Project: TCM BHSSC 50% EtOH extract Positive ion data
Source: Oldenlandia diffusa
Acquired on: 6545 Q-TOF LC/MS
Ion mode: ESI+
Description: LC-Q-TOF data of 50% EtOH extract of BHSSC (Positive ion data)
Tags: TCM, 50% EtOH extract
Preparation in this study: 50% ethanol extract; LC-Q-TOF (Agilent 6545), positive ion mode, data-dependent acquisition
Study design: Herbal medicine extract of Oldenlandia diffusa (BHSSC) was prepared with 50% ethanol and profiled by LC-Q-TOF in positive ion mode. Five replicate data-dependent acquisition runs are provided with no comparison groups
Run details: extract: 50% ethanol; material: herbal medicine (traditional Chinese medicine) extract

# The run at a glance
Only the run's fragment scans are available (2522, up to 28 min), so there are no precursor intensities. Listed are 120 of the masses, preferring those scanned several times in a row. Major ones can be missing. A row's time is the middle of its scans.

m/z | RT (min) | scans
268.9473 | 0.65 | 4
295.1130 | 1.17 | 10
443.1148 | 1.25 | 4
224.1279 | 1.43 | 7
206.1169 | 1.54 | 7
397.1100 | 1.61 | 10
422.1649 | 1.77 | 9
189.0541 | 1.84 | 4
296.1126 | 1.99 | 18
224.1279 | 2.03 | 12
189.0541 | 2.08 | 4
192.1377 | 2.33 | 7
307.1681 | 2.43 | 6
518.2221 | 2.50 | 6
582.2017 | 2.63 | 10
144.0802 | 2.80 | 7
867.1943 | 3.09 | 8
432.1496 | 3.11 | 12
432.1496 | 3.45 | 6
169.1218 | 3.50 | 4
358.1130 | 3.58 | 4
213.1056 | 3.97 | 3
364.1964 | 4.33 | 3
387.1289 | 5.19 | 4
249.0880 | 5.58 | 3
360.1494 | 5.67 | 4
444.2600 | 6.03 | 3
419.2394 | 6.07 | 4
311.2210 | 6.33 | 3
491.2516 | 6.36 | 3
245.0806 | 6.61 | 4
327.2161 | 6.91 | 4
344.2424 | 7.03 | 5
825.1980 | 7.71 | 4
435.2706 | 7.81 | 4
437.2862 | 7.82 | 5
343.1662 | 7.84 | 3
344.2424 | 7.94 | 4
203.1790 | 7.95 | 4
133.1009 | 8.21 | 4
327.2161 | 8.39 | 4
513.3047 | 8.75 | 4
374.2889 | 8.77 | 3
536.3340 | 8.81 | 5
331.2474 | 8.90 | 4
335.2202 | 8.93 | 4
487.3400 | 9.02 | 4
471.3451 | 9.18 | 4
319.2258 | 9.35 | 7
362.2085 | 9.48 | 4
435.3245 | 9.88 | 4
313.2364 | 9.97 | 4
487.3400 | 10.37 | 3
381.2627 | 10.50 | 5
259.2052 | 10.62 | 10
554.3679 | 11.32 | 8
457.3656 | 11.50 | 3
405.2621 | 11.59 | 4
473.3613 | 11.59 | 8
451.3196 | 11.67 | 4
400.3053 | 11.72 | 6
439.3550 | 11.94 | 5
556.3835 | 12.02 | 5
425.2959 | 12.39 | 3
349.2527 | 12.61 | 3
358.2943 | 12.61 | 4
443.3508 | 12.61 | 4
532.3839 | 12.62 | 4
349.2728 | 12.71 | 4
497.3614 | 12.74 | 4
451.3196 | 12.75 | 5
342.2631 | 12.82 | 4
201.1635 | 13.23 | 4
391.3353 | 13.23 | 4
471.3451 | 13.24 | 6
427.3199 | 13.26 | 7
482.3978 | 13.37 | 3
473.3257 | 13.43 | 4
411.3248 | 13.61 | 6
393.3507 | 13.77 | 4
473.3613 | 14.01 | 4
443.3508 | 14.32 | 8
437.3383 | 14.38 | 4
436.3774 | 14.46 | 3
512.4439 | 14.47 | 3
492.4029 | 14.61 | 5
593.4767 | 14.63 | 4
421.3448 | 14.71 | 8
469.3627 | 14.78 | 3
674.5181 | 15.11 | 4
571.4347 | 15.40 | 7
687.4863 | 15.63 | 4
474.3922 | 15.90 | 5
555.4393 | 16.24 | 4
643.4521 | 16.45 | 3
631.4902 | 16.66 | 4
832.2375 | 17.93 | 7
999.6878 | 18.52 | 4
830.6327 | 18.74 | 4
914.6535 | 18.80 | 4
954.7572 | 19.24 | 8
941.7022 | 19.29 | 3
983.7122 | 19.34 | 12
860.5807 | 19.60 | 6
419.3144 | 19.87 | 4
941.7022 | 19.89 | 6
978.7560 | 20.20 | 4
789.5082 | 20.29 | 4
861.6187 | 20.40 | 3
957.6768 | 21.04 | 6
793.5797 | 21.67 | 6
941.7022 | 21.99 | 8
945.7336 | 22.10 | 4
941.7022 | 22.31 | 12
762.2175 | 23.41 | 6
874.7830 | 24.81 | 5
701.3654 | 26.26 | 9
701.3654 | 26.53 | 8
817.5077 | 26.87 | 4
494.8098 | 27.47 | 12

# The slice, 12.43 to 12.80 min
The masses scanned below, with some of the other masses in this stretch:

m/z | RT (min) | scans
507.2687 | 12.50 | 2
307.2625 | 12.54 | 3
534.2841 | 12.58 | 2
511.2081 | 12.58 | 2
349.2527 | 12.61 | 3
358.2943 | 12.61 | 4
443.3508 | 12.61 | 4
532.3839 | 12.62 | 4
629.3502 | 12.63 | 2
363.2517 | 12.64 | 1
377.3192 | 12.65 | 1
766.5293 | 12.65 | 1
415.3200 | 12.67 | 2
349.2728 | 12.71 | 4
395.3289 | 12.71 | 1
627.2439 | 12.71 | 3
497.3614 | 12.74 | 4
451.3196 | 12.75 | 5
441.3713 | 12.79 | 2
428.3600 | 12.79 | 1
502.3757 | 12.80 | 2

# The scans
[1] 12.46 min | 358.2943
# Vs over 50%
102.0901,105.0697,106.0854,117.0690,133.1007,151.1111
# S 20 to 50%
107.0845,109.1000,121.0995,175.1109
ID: Tentative composition C20H40NO4+.
Candidates for C20H36O4 [M+NH4]+, with the chance of each: 11-deoxy Prostaglandin F1-beta, CCCCCC(O)C=CC1CCC(O)C1CCCCCCC(=O)O 0.18; other 0.82
Peaks: 175.1109: C12H15O+; 151.1111: C10H15O+; 117.0690: C9H9+; 109.1000: C8H13+; 107.0845: C8H11+; 106.0854: C4H12NO2+; 105.0697: C8H9+; 102.0901: C5H12NO+

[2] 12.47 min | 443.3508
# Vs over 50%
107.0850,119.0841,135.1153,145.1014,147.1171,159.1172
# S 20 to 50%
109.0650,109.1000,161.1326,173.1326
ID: Tentative composition C29H47O3+.
Peaks: 173.1326: C13H17+; 161.1326: C12H17+; 159.1172: C12H15+; 147.1171: C11H15+; 145.1014: C11H13+; 135.1153: C10H15+; 119.0841: C9H11+; 109.1000: C8H13+; 109.0650: C7H9O+; 107.0850: C8H11+

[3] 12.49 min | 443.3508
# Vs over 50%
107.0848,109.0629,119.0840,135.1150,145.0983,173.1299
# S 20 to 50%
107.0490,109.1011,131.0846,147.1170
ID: Tentative composition C29H47O3+.
Peaks: 147.1170: C11H15+; 135.1150: C10H15+; 131.0846: C10H11+; 119.0840: C9H11+; 109.1011: C8H13+; 107.0848: C8H11+; 107.0490: C7H7O+

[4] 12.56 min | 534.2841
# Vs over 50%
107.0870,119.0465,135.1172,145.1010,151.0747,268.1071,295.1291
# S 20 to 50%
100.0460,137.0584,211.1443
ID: Fragments with one fitting formula: 145.1010 C11H13+, 135.1172 C10H15+. Formula: undetermined. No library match.

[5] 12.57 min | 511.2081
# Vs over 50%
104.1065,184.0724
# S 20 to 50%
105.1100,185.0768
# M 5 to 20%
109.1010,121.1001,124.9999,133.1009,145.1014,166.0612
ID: Fragments with one fitting formula: 145.1014 C11H13+, 109.1010 C8H13+, 104.1065 C5H14NO+. Possible markers: 104.1065 (choline). Formula: undetermined. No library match.

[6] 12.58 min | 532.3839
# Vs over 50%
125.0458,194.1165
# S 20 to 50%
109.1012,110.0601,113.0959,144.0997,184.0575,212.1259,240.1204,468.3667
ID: Neutral losses: CH2O2 + H2O to 468.3667. Fragments with one fitting formula: 109.1012 C8H13+. Formula: undetermined. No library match.

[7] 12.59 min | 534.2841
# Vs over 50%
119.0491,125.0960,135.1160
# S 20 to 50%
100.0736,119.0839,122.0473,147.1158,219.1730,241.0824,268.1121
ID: Formula: undetermined. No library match.

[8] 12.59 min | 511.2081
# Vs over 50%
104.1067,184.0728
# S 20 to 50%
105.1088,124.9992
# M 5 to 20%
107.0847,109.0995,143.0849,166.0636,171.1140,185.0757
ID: Fragments with one fitting formula: 143.0849 C11H11+, 104.1067 C5H14NO+. Possible markers: 104.1067 (choline). Formula: undetermined. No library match.

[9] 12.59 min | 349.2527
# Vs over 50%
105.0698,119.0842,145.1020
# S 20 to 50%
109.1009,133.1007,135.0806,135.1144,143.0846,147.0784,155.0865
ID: Ranked ion formulas (unconfirmed): C25H33O+ 0.67. If C25H33O+: assigned product ions: 145.1020 C11H13+, 143.0846 C11H11+, 135.0806 C9H11O+, 119.0842 C9H11+, 109.1009 C8H13+, 105.0698 C8H9+. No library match.

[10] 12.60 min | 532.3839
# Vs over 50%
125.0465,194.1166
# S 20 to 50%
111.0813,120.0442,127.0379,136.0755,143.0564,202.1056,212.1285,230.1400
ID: Fragments with one fitting formula: 111.0813 C7H11O+. Formula: undetermined. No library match.

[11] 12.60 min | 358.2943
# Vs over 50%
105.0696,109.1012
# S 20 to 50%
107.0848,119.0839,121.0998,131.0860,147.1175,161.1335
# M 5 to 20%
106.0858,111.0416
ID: Tentative composition C20H40NO4+.
Peaks: 147.1175: C11H15+; 131.0860: C10H11+; 119.0839: C9H11+; 109.1012: C8H13+; 107.0848: C8H11+; 106.0858: C4H12NO2+; 105.0696: C8H9+

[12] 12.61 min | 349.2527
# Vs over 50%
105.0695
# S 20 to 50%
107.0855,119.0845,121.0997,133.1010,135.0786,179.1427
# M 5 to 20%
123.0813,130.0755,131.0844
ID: Ranked ion formulas (unconfirmed): C25H33O+ 0.84. If C25H33O+: assigned product ions: 179.1427 C12H19O+, 135.0786 C9H11O+, 131.0844 C10H11+, 123.0813 C8H11O+, 119.0845 C9H11+, 107.0855 C8H11+, 105.0695 C8H9+. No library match.

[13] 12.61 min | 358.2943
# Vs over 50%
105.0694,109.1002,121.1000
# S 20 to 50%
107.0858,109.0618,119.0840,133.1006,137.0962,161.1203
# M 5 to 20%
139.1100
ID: Tentative composition C20H40NO4+.
Peaks: 139.1100: C9H15O+; 137.0962: C9H13O+; 119.0840: C9H11+; 109.1002: C8H13+; 107.0858: C8H11+; 105.0694: C8H9+

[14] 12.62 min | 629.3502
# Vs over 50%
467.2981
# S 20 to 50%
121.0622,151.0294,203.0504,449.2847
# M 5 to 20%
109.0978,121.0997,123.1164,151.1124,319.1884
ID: Ion C30H54NaO12+, likely [M+Na]+ of C30H54O12; structure open. This ion alone may not settle the call.
Peaks: 449.2847: C24H42NaO6+; 203.0504: C6H12NaO6+; 151.1124: C10H15O+; 123.1164: C9H15+; 121.0622: C6H10NaO+

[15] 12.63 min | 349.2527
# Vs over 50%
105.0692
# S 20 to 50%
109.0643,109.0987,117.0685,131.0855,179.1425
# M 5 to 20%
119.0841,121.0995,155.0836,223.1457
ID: Tentative composition C25H33O+.
Peaks: 223.1457: C17H19+; 179.1425: C12H19O+; 155.0836: C12H11+; 131.0855: C10H11+; 119.0841: C9H11+; 117.0685: C9H9+; 109.0643: C7H9O+; 105.0692: C8H9+

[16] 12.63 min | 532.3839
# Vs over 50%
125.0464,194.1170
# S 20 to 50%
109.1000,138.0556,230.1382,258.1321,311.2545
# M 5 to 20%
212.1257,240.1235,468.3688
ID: Neutral losses: CH2O2 + H2O to 468.3688. Fragments with one fitting formula: 138.0556 C7H8NO2+. Formula: undetermined. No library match.

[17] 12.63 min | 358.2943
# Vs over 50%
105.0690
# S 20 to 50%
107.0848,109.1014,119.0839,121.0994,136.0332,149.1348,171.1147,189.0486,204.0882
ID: Tentative composition C20H40NO4+.
Peaks: 171.1147: C13H15+; 119.0839: C9H11+; 109.1014: C8H13+; 107.0848: C8H11+; 105.0690: C8H9+

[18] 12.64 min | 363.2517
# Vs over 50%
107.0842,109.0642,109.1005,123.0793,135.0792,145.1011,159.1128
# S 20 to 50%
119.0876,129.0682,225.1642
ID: Tentative composition C22H35O4+.
Candidates for C22H34O4 [M+H]+, with the chance of each: 1,10-bis(2-oxocyclohexyl)decane-1,10-dione, O=C(CCCCCCCCC(=O)C1CCCCC1=O)C1CCCCC1=O 0.07; 11-acetoxy-4-deoxyasbestinin D, CC(=O)OC1C(C)CC2C(C)COC3(C)CCC=C(C)CC4OC3C2C41 0.04; other 0.89
Peaks: 145.1011: C11H13+; 135.0792: C9H11O+; 129.0682: C10H9+; 123.0793: C8H11O+; 109.1005: C8H13+; 109.0642: C7H9O+; 107.0842: C8H11+

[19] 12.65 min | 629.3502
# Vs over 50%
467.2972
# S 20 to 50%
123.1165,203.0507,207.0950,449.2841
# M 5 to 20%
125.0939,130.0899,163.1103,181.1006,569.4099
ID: Tentative composition C30H54NaO12+.
Candidates for C30H54O12 [M+Na]+, with the chance of each: CCCCCCCCC=CCCCCCCCC(=O)OCC1OC(CO)(OC2OC(CO)C(O)C(O)C2O)C(O)C1O 0.17; CCCCCCCCC=CCCCCCCCC(=O)OCC1OC(OC2OC(CO)C(O)C(O)C2O)C(O)C(O)C1O 0.11; CCCCCCCCC=CCCCCCCCC(=O)OCC1(OC2OC(CO)C(O)C(O)C2O)OC(CO)C(O)C1O 0.05; CCCCCCCCC=CCCCCCCCC(=O)OC1C(O)C(CO)OC1(CO)OC1OC(CO)C(O)C(O)C1O 0.04; other 0.63
Peaks: 467.2972: C24H44NaO7+; 449.2841: C24H42NaO6+; 203.0507: C6H12NaO6+; 181.1006: C14H13+; 163.1103: C11H15O+; 125.0939: C6H14NaO+; 123.1165: C9H15+

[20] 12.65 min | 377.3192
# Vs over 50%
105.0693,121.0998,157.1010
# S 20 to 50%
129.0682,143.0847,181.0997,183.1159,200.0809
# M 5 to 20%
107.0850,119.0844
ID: Fragments with one fitting formula: 157.1010 C12H13+, 107.0850 C8H11+, 105.0693 C8H9+. Formula: undetermined. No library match.

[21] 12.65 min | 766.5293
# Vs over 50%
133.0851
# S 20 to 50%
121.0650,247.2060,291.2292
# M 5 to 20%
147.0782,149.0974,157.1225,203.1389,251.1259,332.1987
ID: [M+NH4]+ of C39H72O13; best candidate, uncertain: CCCCCCCCCc1ccc(OCCOCCOCCOCCOCCOCCOCCOCCOCCOCCOCCOCCO)cc1.
Candidates for C39H72O13 [M+NH4]+, with the chance of each: CCCCCCCCCc1ccc(OCCOCCOCCOCCOCCOCCOCCOCCOCCOCCOCCOCCO)cc1 0.66; other 0.34
Peaks: 332.1987: C23H26NO+; 291.2292: C19H31O2+; 251.1259: C14H19O4+; 247.2060: C17H27O+; 157.1225: C9H17O2+; 121.0650: C8H9O+

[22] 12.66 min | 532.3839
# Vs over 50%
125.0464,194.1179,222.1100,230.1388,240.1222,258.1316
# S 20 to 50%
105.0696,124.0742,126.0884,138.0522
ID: Fragments with one fitting formula: 105.0696 C8H9+. Formula: undetermined. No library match.

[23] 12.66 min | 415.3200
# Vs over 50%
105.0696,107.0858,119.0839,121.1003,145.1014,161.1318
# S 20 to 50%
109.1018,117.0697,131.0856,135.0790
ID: The ion is C27H43O3+.
Peaks: 161.1318: C12H17+; 145.1014: C11H13+; 135.0790: C9H11O+; 131.0856: C10H11+; 119.0839: C9H11+; 117.0697: C9H9+; 109.1018: C8H13+; 107.0858: C8H11+; 105.0696: C8H9+

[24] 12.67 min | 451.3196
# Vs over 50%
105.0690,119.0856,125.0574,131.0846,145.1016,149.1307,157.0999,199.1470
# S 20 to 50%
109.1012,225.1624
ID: Tentative composition C30H43O3+.
Peaks: 225.1624: C17H21+; 199.1470: C15H19+; 157.0999: C12H13+; 149.1307: C11H17+; 145.1016: C11H13+; 131.0846: C10H11+; 119.0856: C9H11+; 109.1012: C8H13+; 105.0690: C8H9+

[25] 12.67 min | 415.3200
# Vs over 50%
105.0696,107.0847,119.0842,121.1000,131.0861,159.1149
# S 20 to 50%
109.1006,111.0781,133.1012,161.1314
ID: The ion is C27H43O3+.
Peaks: 161.1314: C12H17+; 159.1149: C12H15+; 131.0861: C10H11+; 119.0842: C9H11+; 109.1006: C8H13+; 107.0847: C8H11+; 105.0696: C8H9+

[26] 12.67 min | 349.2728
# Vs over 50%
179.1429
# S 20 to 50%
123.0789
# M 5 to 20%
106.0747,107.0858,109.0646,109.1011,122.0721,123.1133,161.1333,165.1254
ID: Tentative composition C22H37O3+.
Candidates for C22H36O3 [M+H]+, with the chance of each: 12,15-Epoxy-13,14-dimethyleicosa-10,12,14-trienoic acid, CCCCCc1oc(C=CCCCCCCCCC(=O)O)c(C)c1C 0.21; C=CCC1(C(C)C)CCC(C)(C(O)CC(=O)C(C)=CCCC(=C)C)O1 0.03; other 0.76
Peaks: 179.1429: C12H19O+; 165.1254: C11H17O+; 161.1333: C12H17+; 123.0789: C8H11O+; 109.1011: C8H13+; 109.0646: C7H9O+; 107.0858: C8H11+

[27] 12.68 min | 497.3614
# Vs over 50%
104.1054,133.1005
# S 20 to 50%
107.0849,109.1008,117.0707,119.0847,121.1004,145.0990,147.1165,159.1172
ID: Tentative composition C32H49O4+.
Peaks: 159.1172: C12H15+; 147.1165: C11H15+; 119.0847: C9H11+; 117.0707: C9H9+; 109.1008: C8H13+; 107.0849: C8H11+

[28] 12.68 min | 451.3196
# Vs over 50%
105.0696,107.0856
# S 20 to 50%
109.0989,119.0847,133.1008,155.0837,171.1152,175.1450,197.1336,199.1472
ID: Tentative composition C30H43O3+.
Peaks: 199.1472: C15H19+; 171.1152: C13H15+; 155.0837: C12H11+; 119.0847: C9H11+; 107.0856: C8H11+; 105.0696: C8H9+

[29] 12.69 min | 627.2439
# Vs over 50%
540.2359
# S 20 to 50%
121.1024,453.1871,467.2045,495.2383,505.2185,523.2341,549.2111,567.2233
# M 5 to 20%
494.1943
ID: Neutral losses: C2H4O2 to 567.2233. Formula: undetermined. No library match.

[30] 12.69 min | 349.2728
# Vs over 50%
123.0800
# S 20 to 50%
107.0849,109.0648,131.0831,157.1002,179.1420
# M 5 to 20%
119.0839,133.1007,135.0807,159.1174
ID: Ion C22H37O3+, likely [M+H]+ of C22H36O3; structure open.
Candidates for C22H36O3 [M+H]+, with the chance of each: 12,15-Epoxy-13,14-dimethyleicosa-10,12,14-trienoic acid, CCCCCc1oc(C=CCCCCCCCCC(=O)O)c(C)c1C 0.18; other 0.82
Peaks: 179.1420: C12H19O+; 159.1174: C12H15+; 157.1002: C12H13+; 135.0807: C9H11O+; 123.0800: C8H11O+; 119.0839: C9H11+; 109.0648: C7H9O+; 107.0849: C8H11+

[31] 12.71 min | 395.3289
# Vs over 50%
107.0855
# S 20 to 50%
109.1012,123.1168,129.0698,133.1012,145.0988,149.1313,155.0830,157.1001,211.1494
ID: Tentative composition C28H43O+.
Candidates, with the chance of each: 1alpha-hydroxyvitamin D2, C=C1C(=CC=C2CCCC3(C)C2CCC3C(C)C=CC(C)C(C)C)CC(O)CC1O as [M+H-H2O]+ 0.23; ergosta-5,7,22,24(28)-tetraen-3beta-ol, C=C(C=CC(C)C1CCC2C3=CC=C4CC(O)CCC4(C)C3CCC21C)C(C)C as [M+H]+ 0.08; C=C(C)C(C)C=CC(C)C1CCC2C3=CC=C4CC(O)CCC4(C)C3CCC21C as [M+H]+ 0.05; other 0.64
Peaks: 157.1001: C12H13+; 149.1313: C11H17+; 129.0698: C10H9+; 123.1168: C9H15+; 109.1012: C8H13+; 107.0855: C8H11+

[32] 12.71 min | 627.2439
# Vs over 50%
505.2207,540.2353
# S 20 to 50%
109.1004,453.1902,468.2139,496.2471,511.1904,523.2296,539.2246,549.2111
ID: Formula: undetermined. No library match.

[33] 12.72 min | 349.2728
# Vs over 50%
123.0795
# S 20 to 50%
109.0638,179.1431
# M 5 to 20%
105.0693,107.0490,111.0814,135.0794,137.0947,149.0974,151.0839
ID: Ion C22H37O3+, likely [M+H]+ of C22H36O3; structure open.
Candidates for C22H36O3 [M+H]+, with the chance of each: 12,15-Epoxy-13,14-dimethyleicosa-10,12,14-trienoic acid, CCCCCc1oc(C=CCCCCCCCCC(=O)O)c(C)c1C 0.20; other 0.80
Peaks: 179.1431: C12H19O+; 137.0947: C9H13O+; 135.0794: C9H11O+; 123.0795: C8H11O+; 111.0814: C7H11O+; 109.0638: C7H9O+; 107.0490: C7H7O+; 105.0693: C8H9+

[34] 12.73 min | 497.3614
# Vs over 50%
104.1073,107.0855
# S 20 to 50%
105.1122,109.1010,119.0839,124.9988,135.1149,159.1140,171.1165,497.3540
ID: Tentative composition C32H49O4+. A better scan would help confirm this.
Peaks: 171.1165: C13H15+; 135.1149: C10H15+; 119.0839: C9H11+; 109.1010: C8H13+; 107.0855: C8H11+

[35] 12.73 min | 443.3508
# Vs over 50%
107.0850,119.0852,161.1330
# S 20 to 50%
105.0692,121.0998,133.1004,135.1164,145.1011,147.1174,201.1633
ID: Tentative composition C29H47O3+.
Peaks: 201.1633: C15H21+; 161.1330: C12H17+; 147.1174: C11H15+; 145.1011: C11H13+; 135.1164: C10H15+; 119.0852: C9H11+; 107.0850: C8H11+; 105.0692: C8H9+

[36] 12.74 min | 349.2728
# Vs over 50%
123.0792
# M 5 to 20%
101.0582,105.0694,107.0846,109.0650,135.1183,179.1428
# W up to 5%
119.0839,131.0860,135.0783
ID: The ion is C22H37O3+.
Candidates for C22H36O3 [M+H]+, with the chance of each: 12,15-Epoxy-13,14-dimethyleicosa-10,12,14-trienoic acid, CCCCCc1oc(C=CCCCCCCCCC(=O)O)c(C)c1C 0.29; C=CCCC=C(C)CC(C)C=CC=CCC1CC(O)C(C)C(C)(O)O1 0.05; other 0.66
Peaks: 179.1428: C12H19O+; 131.0860: C10H11+; 123.0792: C8H11O+; 119.0839: C9H11+; 109.0650: C7H9O+; 107.0846: C8H11+; 105.0694: C8H9+; 101.0582: C5H9O2+

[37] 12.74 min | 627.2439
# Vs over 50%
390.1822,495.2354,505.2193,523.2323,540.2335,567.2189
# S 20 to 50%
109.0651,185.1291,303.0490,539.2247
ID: Neutral losses: C2H4O2 to 567.2189. Ranked ion formulas (unconfirmed): C31H40NaO12+ 0.08. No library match.

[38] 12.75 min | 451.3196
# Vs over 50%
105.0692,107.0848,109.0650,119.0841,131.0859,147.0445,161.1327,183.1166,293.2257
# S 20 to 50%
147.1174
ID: Tentative composition C30H43O3+.
Peaks: 293.2257: C22H29+; 183.1166: C14H15+; 161.1327: C12H17+; 147.1174: C11H15+; 147.0445: C9H7O2+; 131.0859: C10H11+; 119.0841: C9H11+; 109.0650: C7H9O+; 107.0848: C8H11+; 105.0692: C8H9+

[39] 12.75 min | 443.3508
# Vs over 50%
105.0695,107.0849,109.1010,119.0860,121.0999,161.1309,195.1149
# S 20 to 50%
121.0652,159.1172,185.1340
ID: Tentative composition C29H47O3+.
Candidates for C29H46O3 [M+H]+, with the chance of each: 4beta-methylzymosterol-4alpha-carboxylate, CC(C)=CCCC(C)C1CCC2C3=C(CCC21C)C1(C)CCC(O)C(C)(C(=O)O)C1CC3 0.14; other 0.86
Peaks: 195.1149: C15H15+; 161.1309: C12H17+; 159.1172: C12H15+; 121.0652: C8H9O+; 119.0860: C9H11+; 109.1010: C8H13+; 107.0849: C8H11+; 105.0695: C8H9+

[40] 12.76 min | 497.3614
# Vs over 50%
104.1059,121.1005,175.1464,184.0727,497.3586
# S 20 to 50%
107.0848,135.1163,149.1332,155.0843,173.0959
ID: Fragments with one fitting formula: 149.1332 C11H17+, 135.1163 C10H15+, 104.1059 C5H14NO+. Possible markers: 104.1059 (choline). Formula: undetermined. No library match.

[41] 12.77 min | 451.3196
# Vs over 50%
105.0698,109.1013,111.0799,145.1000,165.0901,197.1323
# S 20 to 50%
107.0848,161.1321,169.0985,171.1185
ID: Tentative composition C30H43O3+. A better scan would help confirm this.
Peaks: 197.1323: C15H17+; 165.0901: C10H13O2+; 161.1321: C12H17+; 145.1000: C11H13+; 111.0799: C7H11O+; 109.1013: C8H13+; 107.0848: C8H11+; 105.0698: C8H9+

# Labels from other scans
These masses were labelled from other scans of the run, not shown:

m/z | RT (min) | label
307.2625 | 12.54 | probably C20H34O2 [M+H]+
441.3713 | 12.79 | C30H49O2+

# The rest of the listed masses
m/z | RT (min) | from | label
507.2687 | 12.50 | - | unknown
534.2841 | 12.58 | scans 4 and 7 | unknown
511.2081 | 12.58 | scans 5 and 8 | unknown
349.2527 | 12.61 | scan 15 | tentatively C25H33O+
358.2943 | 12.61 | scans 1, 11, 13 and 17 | tentatively C20H40NO4+
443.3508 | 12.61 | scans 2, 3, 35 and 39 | tentatively C29H47O3+
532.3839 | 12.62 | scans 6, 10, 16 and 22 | unknown
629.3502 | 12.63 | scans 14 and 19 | probably C30H54O12 [M+Na]+
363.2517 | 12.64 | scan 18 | tentatively C22H35O4+
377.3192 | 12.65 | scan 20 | unknown
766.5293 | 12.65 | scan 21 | tentatively CCCCCCCCCc1ccc(OCCOCCOCCOCCOCCOCCOCCOCCOCCOCCOCCOCCO)cc1, C39H72O13 [M+NH4]+, usually a lab contaminant
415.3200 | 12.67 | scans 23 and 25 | C27H43O3+
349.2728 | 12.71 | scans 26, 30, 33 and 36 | probably C22H36O3 [M+H]+
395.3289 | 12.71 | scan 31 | tentatively C28H43O+
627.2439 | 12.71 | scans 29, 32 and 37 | unknown
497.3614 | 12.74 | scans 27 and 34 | tentatively C32H49O4+
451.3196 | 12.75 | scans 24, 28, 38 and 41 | tentatively C30H43O3+
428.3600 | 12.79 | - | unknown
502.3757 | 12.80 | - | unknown